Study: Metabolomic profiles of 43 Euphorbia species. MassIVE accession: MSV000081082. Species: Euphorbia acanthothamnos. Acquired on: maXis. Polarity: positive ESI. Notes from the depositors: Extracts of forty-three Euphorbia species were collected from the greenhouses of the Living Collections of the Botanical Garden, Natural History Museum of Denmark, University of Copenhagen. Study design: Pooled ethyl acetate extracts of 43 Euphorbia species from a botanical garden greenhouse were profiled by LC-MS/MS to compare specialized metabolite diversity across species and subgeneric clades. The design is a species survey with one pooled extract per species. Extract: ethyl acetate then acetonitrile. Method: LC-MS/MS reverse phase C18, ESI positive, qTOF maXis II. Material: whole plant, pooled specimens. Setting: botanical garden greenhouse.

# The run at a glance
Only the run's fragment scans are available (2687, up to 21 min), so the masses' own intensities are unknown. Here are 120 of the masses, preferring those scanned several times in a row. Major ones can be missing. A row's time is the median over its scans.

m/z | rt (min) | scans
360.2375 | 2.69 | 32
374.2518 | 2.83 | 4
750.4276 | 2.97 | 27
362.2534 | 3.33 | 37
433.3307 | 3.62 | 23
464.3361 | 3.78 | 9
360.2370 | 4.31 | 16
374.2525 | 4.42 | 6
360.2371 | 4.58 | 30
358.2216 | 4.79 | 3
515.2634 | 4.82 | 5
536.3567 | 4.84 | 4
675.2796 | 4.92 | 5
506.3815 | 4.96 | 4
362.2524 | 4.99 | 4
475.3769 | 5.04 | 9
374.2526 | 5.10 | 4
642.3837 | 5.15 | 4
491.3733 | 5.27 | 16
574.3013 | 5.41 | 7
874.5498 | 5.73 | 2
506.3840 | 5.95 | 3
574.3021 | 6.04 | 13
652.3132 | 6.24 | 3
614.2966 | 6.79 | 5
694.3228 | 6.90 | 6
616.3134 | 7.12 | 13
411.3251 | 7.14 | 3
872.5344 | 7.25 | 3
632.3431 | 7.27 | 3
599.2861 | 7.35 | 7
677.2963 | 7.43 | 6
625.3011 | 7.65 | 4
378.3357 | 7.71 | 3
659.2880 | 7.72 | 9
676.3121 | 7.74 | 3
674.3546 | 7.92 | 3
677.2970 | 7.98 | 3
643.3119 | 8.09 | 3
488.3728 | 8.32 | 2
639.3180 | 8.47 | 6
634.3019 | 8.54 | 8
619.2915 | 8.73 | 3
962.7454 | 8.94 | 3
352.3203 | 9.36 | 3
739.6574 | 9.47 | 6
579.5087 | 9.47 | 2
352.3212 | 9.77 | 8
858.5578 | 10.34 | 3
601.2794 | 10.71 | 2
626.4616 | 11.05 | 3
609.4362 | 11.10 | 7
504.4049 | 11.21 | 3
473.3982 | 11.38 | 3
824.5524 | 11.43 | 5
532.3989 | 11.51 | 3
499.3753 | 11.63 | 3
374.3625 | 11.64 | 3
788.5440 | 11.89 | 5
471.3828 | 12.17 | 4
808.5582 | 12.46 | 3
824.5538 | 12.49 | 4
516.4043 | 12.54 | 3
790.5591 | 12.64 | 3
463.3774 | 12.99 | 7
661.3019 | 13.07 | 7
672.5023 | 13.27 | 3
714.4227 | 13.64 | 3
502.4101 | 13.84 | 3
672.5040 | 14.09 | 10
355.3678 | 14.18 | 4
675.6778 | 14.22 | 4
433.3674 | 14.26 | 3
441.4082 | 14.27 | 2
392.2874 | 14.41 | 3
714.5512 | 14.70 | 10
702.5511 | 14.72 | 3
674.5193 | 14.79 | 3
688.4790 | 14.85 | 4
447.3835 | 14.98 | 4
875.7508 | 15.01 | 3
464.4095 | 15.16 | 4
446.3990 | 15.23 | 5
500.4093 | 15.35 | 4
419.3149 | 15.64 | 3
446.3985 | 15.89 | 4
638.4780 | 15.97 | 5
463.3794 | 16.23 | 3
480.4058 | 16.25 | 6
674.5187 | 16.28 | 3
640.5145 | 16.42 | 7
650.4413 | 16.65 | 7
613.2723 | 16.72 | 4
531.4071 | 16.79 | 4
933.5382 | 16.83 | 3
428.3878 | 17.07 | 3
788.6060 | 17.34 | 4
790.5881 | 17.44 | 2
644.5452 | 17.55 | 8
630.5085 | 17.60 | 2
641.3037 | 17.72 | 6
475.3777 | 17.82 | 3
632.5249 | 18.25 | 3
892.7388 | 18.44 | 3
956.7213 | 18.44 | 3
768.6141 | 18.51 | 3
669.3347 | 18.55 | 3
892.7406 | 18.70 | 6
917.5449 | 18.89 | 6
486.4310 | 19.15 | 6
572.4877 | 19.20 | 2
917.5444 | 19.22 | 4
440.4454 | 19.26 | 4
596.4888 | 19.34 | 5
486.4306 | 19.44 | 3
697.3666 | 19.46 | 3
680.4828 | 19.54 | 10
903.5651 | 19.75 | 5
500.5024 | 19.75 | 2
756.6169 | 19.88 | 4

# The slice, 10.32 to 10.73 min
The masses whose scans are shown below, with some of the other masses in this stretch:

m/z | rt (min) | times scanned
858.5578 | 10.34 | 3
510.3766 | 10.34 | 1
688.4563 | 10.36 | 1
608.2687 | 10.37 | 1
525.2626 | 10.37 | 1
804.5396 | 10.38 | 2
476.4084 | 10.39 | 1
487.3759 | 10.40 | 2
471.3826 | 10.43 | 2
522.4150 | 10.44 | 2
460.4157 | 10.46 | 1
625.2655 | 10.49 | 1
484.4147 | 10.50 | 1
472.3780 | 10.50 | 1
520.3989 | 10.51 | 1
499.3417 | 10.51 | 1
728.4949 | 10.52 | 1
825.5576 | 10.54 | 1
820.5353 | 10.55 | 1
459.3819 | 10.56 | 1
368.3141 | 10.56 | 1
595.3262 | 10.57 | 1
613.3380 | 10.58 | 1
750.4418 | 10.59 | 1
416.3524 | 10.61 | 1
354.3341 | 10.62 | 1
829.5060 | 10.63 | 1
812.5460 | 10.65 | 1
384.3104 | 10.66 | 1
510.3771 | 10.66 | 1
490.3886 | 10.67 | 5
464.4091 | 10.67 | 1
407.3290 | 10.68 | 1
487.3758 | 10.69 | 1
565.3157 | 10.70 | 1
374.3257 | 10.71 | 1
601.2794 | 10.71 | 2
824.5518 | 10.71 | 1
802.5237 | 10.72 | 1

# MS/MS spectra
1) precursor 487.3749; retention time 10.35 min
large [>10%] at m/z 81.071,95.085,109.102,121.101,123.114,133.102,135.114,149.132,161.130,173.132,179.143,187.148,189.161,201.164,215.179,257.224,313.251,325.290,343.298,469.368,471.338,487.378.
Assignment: Tentative composition C31H51O4+. A better scan would help confirm this.

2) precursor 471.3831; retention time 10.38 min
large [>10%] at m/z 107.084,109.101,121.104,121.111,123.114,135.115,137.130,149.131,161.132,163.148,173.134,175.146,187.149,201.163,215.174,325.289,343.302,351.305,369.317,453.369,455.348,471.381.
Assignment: Composition C31H51O3+; not identified further. A better scan would help confirm this.

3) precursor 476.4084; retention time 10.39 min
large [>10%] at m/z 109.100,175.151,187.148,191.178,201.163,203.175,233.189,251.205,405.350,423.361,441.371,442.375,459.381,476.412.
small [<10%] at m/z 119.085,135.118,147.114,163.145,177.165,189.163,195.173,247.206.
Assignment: Ion C30H54NO3+, likely [M+NH4]+ of C30H50O3; structure open. (p = 0.96).
Peak formulas, by exact mass:
109.100: C8H13+
119.085: C9H11+
187.148: C14H19+
189.163: C14H21+
191.178: C14H23+
195.173: C13H23O+
233.189: C16H25O+
405.350: C30H45+
423.361: C30H47O+ loss of 2 H2O + NH3
441.371: C30H49O2+ loss of H2O + NH3
459.381: C30H51O3+ loss of NH3
476.412: C30H54NO3+ precursor

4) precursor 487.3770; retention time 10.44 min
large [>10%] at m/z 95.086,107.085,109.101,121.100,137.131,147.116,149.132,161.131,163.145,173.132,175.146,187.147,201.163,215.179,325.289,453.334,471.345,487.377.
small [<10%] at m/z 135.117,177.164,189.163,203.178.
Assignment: Composition C31H51O4+; not identified further. (p = 1.00).
Peak formulas, by exact mass:
95.086: C7H11+
107.085: C8H11+
109.101: C8H13+
137.131: C10H17+
147.116: C11H15+
149.132: C11H17+
173.132: C13H17+
175.146: C13H19+
187.147: C14H19+
189.163: C14H21+
201.163: C15H21+
203.178: C15H23+
215.179: C16H23+
453.334: C30H45O3+
471.345: C30H47O4+ loss of CH4
487.377: C31H51O4+ precursor

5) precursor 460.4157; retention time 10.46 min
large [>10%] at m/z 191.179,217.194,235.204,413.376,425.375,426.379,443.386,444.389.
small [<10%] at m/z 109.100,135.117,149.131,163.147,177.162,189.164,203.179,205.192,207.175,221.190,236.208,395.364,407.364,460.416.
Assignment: Ion C30H54NO2+, likely [M+NH4]+ of C30H50O2; structure open. (p = 0.93).
Peak formulas, by exact mass:
149.131: C11H17+
163.147: C12H19+
177.162: C13H21+
191.179: C14H23+
203.179: C15H23+
217.194: C16H25+
235.204: C16H27O+
395.364: C29H47+
407.364: C30H47+ loss of 2 H2O + NH3
413.376: C29H49O+ loss of CH5NO
425.375: C30H49O+ loss of H2O + NH3
443.386: C30H51O2+ loss of NH3
460.416: C30H54NO2+ precursor

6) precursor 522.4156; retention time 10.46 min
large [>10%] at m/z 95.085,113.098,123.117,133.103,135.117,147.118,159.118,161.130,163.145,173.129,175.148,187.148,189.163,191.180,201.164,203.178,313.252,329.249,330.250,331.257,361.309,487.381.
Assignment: Composition C31H56NO5+; not identified further. A better scan would help confirm this.

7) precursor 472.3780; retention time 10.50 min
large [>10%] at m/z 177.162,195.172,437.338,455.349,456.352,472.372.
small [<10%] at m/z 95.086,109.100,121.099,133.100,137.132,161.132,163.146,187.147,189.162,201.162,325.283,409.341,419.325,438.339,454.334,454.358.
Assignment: Ion C30H50NO3+, likely [M+NH4]+ of C30H46O3; structure open. (p = 0.97).
Peak formulas, by exact mass:
95.086: C7H11+
109.100: C8H13+
137.132: C10H17+
163.146: C12H19+
195.172: C13H23O+
437.338: C30H45O2+ loss of H2O + NH3
455.349: C30H47O3+ loss of NH3
472.372: C30H50NO3+ precursor

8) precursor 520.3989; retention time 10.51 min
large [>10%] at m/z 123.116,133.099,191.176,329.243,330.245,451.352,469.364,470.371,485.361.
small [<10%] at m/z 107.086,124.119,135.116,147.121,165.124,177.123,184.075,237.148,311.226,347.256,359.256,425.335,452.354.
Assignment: Tentative composition C31H54NO5+. Some main peaks are unassigned, so the spectrum may be mixed.

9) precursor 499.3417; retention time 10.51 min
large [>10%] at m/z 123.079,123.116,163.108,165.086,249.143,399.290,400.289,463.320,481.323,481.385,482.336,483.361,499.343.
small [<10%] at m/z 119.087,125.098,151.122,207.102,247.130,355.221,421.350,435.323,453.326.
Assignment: Losses from the precursor: CH2O2 + H2O to 435.323. Low-mass fragments fit 151.122 C9H15N2+, 123.116 C9H15+. No formula scored well. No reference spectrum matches.

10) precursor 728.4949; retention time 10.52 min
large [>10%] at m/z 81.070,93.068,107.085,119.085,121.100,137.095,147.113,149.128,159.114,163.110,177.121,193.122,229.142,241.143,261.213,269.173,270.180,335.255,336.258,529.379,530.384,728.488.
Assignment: Low-mass fragments fit 149.128 C6H17N2O2+, 137.095 C9H13O+, 119.085 C9H11+, 107.085 C8H11+, 81.070 C6H9+. No formula scored well. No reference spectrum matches.

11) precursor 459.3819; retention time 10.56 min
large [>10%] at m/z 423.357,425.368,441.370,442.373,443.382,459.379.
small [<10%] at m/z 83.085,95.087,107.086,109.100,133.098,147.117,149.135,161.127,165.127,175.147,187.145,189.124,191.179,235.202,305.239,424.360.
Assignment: Tentative composition C30H51O3+. This ion alone may not settle the call. (p = 0.85).
Peak formulas, by exact mass:
83.085: C6H11+
109.100: C8H13+
165.127: C11H17O+
175.147: C13H19+
191.179: C14H23+
441.370: C30H49O2+ loss of H2O
459.379: C30H51O3+ precursor

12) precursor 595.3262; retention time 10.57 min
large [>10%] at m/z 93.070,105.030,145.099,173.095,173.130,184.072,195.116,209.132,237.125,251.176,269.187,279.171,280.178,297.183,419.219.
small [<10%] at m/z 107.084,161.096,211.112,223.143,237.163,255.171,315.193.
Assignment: Tentative composition C35H47O8+. Some main peaks are unassigned, so the spectrum may be mixed.

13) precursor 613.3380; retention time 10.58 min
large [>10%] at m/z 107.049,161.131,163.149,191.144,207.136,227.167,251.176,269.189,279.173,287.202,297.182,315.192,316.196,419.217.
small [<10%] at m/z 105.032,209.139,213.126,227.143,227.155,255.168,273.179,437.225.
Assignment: No formula scored well. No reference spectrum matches.

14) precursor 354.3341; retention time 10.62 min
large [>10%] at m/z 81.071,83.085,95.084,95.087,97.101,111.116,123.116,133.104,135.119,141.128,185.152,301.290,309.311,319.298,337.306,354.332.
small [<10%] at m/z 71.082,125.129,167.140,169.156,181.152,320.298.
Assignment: Losses from the precursor: NH3 to 337.306, CH3NO to 309.311. Low-mass fragments fit 123.116 C9H15+, 111.116 C8H15+, 97.101 C7H13+, 83.085 C6H11+. No formula scored well. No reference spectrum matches.

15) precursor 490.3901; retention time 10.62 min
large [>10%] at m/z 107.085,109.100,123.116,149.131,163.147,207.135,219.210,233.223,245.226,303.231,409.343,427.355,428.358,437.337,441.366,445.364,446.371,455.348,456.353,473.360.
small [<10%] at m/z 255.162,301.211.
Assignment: Composition C30H52NO4+; not identified further. (p = 1.00).
Peak formulas, by exact mass:
107.085: C8H11+
109.100: C8H13+
123.116: C9H15+
149.131: C11H17+
163.147: C12H19+
219.210: C16H27+
303.231: C20H31O2+
409.343: C29H45O+
427.355: C29H47O2+ loss of CH5NO2
437.337: C30H45O2+ loss of 2 H2O + NH3
445.364: C29H49O3+ loss of CH3NO
446.371: C29H50O3+•
455.348: C30H47O3+ loss of H2O + NH3
473.360: C30H49O4+ loss of NH3

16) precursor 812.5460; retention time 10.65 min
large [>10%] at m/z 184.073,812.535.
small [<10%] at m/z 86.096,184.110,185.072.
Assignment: Tentative composition C44H79NO10P+. (p = 0.70). Likely class: Glycerophospholipids.
Peak formulas, by exact mass:
184.073: C5H15NO4P+
812.535: C44H79NO10P+ precursor

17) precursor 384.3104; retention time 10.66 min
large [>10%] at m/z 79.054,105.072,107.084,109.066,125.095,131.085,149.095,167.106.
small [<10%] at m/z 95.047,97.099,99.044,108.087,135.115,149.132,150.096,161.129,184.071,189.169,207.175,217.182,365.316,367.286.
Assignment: Composition C22H42NO4+; not identified further. (p = 0.92).
Peak formulas, by exact mass:
79.054: C6H7+
107.084: C8H11+
125.095: C8H13O+
131.085: C10H11+
149.095: C10H13O+
167.106: C10H15O2+

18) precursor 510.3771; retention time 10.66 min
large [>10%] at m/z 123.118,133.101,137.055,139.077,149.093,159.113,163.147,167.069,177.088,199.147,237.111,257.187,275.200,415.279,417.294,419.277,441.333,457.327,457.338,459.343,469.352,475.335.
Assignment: Low-mass fragments fit 163.147 C12H19+, 133.101 C10H13+. No formula scored well. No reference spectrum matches.

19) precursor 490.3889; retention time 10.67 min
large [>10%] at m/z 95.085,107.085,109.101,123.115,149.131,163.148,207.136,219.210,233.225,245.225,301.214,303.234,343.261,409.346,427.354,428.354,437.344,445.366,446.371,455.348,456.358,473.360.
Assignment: Composition C30H52NO4+; not identified further. (p = 1.00).
Peak formulas, by exact mass:
95.085: C7H11+
107.085: C8H11+
109.101: C8H13+
123.115: C9H15+
149.131: C11H17+
163.148: C12H19+
207.136: C13H19O2+
219.210: C16H27+
233.225: C17H29+
245.225: C18H29+
301.214: C20H29O2+
343.261: C23H35O2+
427.354: C29H47O2+ loss of CH5NO2
445.366: C29H49O3+ loss of CH3NO
455.348: C30H47O3+ loss of H2O + NH3
456.358: C30H48O3+•
473.360: C30H49O4+ loss of NH3

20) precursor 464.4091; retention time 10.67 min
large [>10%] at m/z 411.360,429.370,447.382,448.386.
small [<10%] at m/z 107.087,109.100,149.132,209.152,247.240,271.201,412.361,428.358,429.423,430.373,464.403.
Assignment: Ion C29H54NO3+, likely [M+NH4]+ of C29H50O3; structure open. (p = 0.97).
Peak formulas, by exact mass:
247.240: C18H31+
411.360: C29H47O+ loss of 2 H2O + NH3
429.370: C29H49O2+ loss of H2O + NH3
447.382: C29H51O3+ loss of NH3
464.403: C29H54NO3+ precursor

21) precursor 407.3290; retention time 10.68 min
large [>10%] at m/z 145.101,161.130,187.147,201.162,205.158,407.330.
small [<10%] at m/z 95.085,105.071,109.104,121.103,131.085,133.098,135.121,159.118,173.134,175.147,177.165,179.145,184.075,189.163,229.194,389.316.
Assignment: Losses from the precursor: H2O to 389.316. Low-mass fragments fit 145.101 C11H13+, 131.085 C10H11+, 95.085 C7H11+. No formula scored well. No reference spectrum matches.

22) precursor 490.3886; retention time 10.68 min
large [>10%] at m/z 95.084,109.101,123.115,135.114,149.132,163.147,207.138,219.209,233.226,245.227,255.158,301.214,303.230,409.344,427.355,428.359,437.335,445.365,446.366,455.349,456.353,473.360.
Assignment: Composition C30H52NO4+; not identified further. (p = 1.00).
Peak formulas, by exact mass:
109.101: C8H13+
123.115: C9H15+
149.132: C11H17+
163.147: C12H19+
207.138: C13H19O2+
219.209: C16H27+
233.226: C17H29+
255.158: C14H23O4+
301.214: C20H29O2+
303.230: C20H31O2+
409.344: C29H45O+
427.355: C29H47O2+ loss of CH5NO2
445.365: C29H49O3+ loss of CH3NO
455.349: C30H47O3+ loss of H2O + NH3
473.360: C30H49O4+ loss of NH3

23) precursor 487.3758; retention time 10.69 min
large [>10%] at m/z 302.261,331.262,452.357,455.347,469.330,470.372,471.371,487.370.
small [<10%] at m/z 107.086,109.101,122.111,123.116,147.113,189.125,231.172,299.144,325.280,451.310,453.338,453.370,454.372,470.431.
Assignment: Losses from the precursor: CH4O to 455.347. Low-mass fragments fit 123.116 C9H15+. Formula candidates: C31H51O4+, score 0.19. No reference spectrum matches.

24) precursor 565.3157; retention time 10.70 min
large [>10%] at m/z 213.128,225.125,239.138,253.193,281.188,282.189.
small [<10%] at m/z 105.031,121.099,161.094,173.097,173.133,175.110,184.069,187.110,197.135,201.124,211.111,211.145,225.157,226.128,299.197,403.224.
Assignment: Tentative composition C34H45O7+. (p = 0.88).
Peak formulas, by exact mass:
161.094: C11H13O+
175.110: C12H15O+
187.110: C13H15O+
211.111: C15H15O+
225.125: C16H17O+
253.193: C19H25+
281.188: C20H25O+
299.197: C20H27O2+

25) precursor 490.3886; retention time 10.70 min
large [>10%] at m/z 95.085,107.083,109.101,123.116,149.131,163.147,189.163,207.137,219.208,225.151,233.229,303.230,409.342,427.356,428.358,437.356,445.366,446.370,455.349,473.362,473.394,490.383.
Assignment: Composition C30H52NO4+; not identified further. (p = 1.00).
Peak formulas, by exact mass:
95.085: C7H11+
109.101: C8H13+
123.116: C9H15+
149.131: C11H17+
163.147: C12H19+
189.163: C14H21+
207.137: C13H19O2+
219.208: C16H27+
303.230: C20H31O2+
409.342: C29H45O+
427.356: C29H47O2+ loss of CH5NO2
445.366: C29H49O3+ loss of CH3NO
455.349: C30H47O3+ loss of H2O + NH3
473.362: C30H49O4+ loss of NH3
490.383: C30H52NO4+ precursor

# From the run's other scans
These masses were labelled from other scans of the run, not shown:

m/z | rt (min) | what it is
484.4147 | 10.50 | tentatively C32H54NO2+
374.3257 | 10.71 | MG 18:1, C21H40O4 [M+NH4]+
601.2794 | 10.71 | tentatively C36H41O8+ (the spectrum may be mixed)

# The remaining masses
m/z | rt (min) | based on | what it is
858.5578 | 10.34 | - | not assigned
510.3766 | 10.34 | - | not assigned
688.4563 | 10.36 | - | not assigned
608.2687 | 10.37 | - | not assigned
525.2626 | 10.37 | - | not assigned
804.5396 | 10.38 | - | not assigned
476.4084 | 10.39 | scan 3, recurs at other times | probably C30H50O3 [M+NH4]+ (perhaps background, or a peak's tail)
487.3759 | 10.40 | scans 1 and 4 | tentatively C31H51O4+
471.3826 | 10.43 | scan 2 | probably C31H51O3+
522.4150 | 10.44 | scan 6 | probably C31H56NO5+
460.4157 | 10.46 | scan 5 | probably C30H50O2 [M+NH4]+
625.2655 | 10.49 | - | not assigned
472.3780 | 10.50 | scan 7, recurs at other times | probably C30H46O3 [M+NH4]+ (perhaps background, or a peak's tail)
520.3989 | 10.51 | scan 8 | tentatively C31H54NO5+ (the spectrum may be mixed)
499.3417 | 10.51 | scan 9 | not assigned
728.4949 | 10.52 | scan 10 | not assigned
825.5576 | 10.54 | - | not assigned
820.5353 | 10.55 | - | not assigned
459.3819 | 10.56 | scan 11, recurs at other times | tentatively C30H51O3+ (perhaps background, or a peak's tail)
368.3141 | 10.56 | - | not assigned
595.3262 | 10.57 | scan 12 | tentatively C35H47O8+ (the spectrum may be mixed)
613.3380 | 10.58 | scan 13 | not assigned
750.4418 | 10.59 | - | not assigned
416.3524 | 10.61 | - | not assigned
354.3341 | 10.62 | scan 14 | not assigned
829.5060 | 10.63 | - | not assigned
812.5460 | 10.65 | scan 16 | tentatively C44H79NO10P+
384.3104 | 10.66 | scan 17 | C22H42NO4+
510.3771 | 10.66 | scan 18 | not assigned
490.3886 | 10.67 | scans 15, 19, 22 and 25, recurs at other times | C30H52NO4+ (perhaps background, or a peak's tail)
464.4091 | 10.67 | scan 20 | probably C29H50O3 [M+NH4]+
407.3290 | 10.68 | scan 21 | not assigned
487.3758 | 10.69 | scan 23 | not assigned
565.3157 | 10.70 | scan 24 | tentatively C34H45O7+
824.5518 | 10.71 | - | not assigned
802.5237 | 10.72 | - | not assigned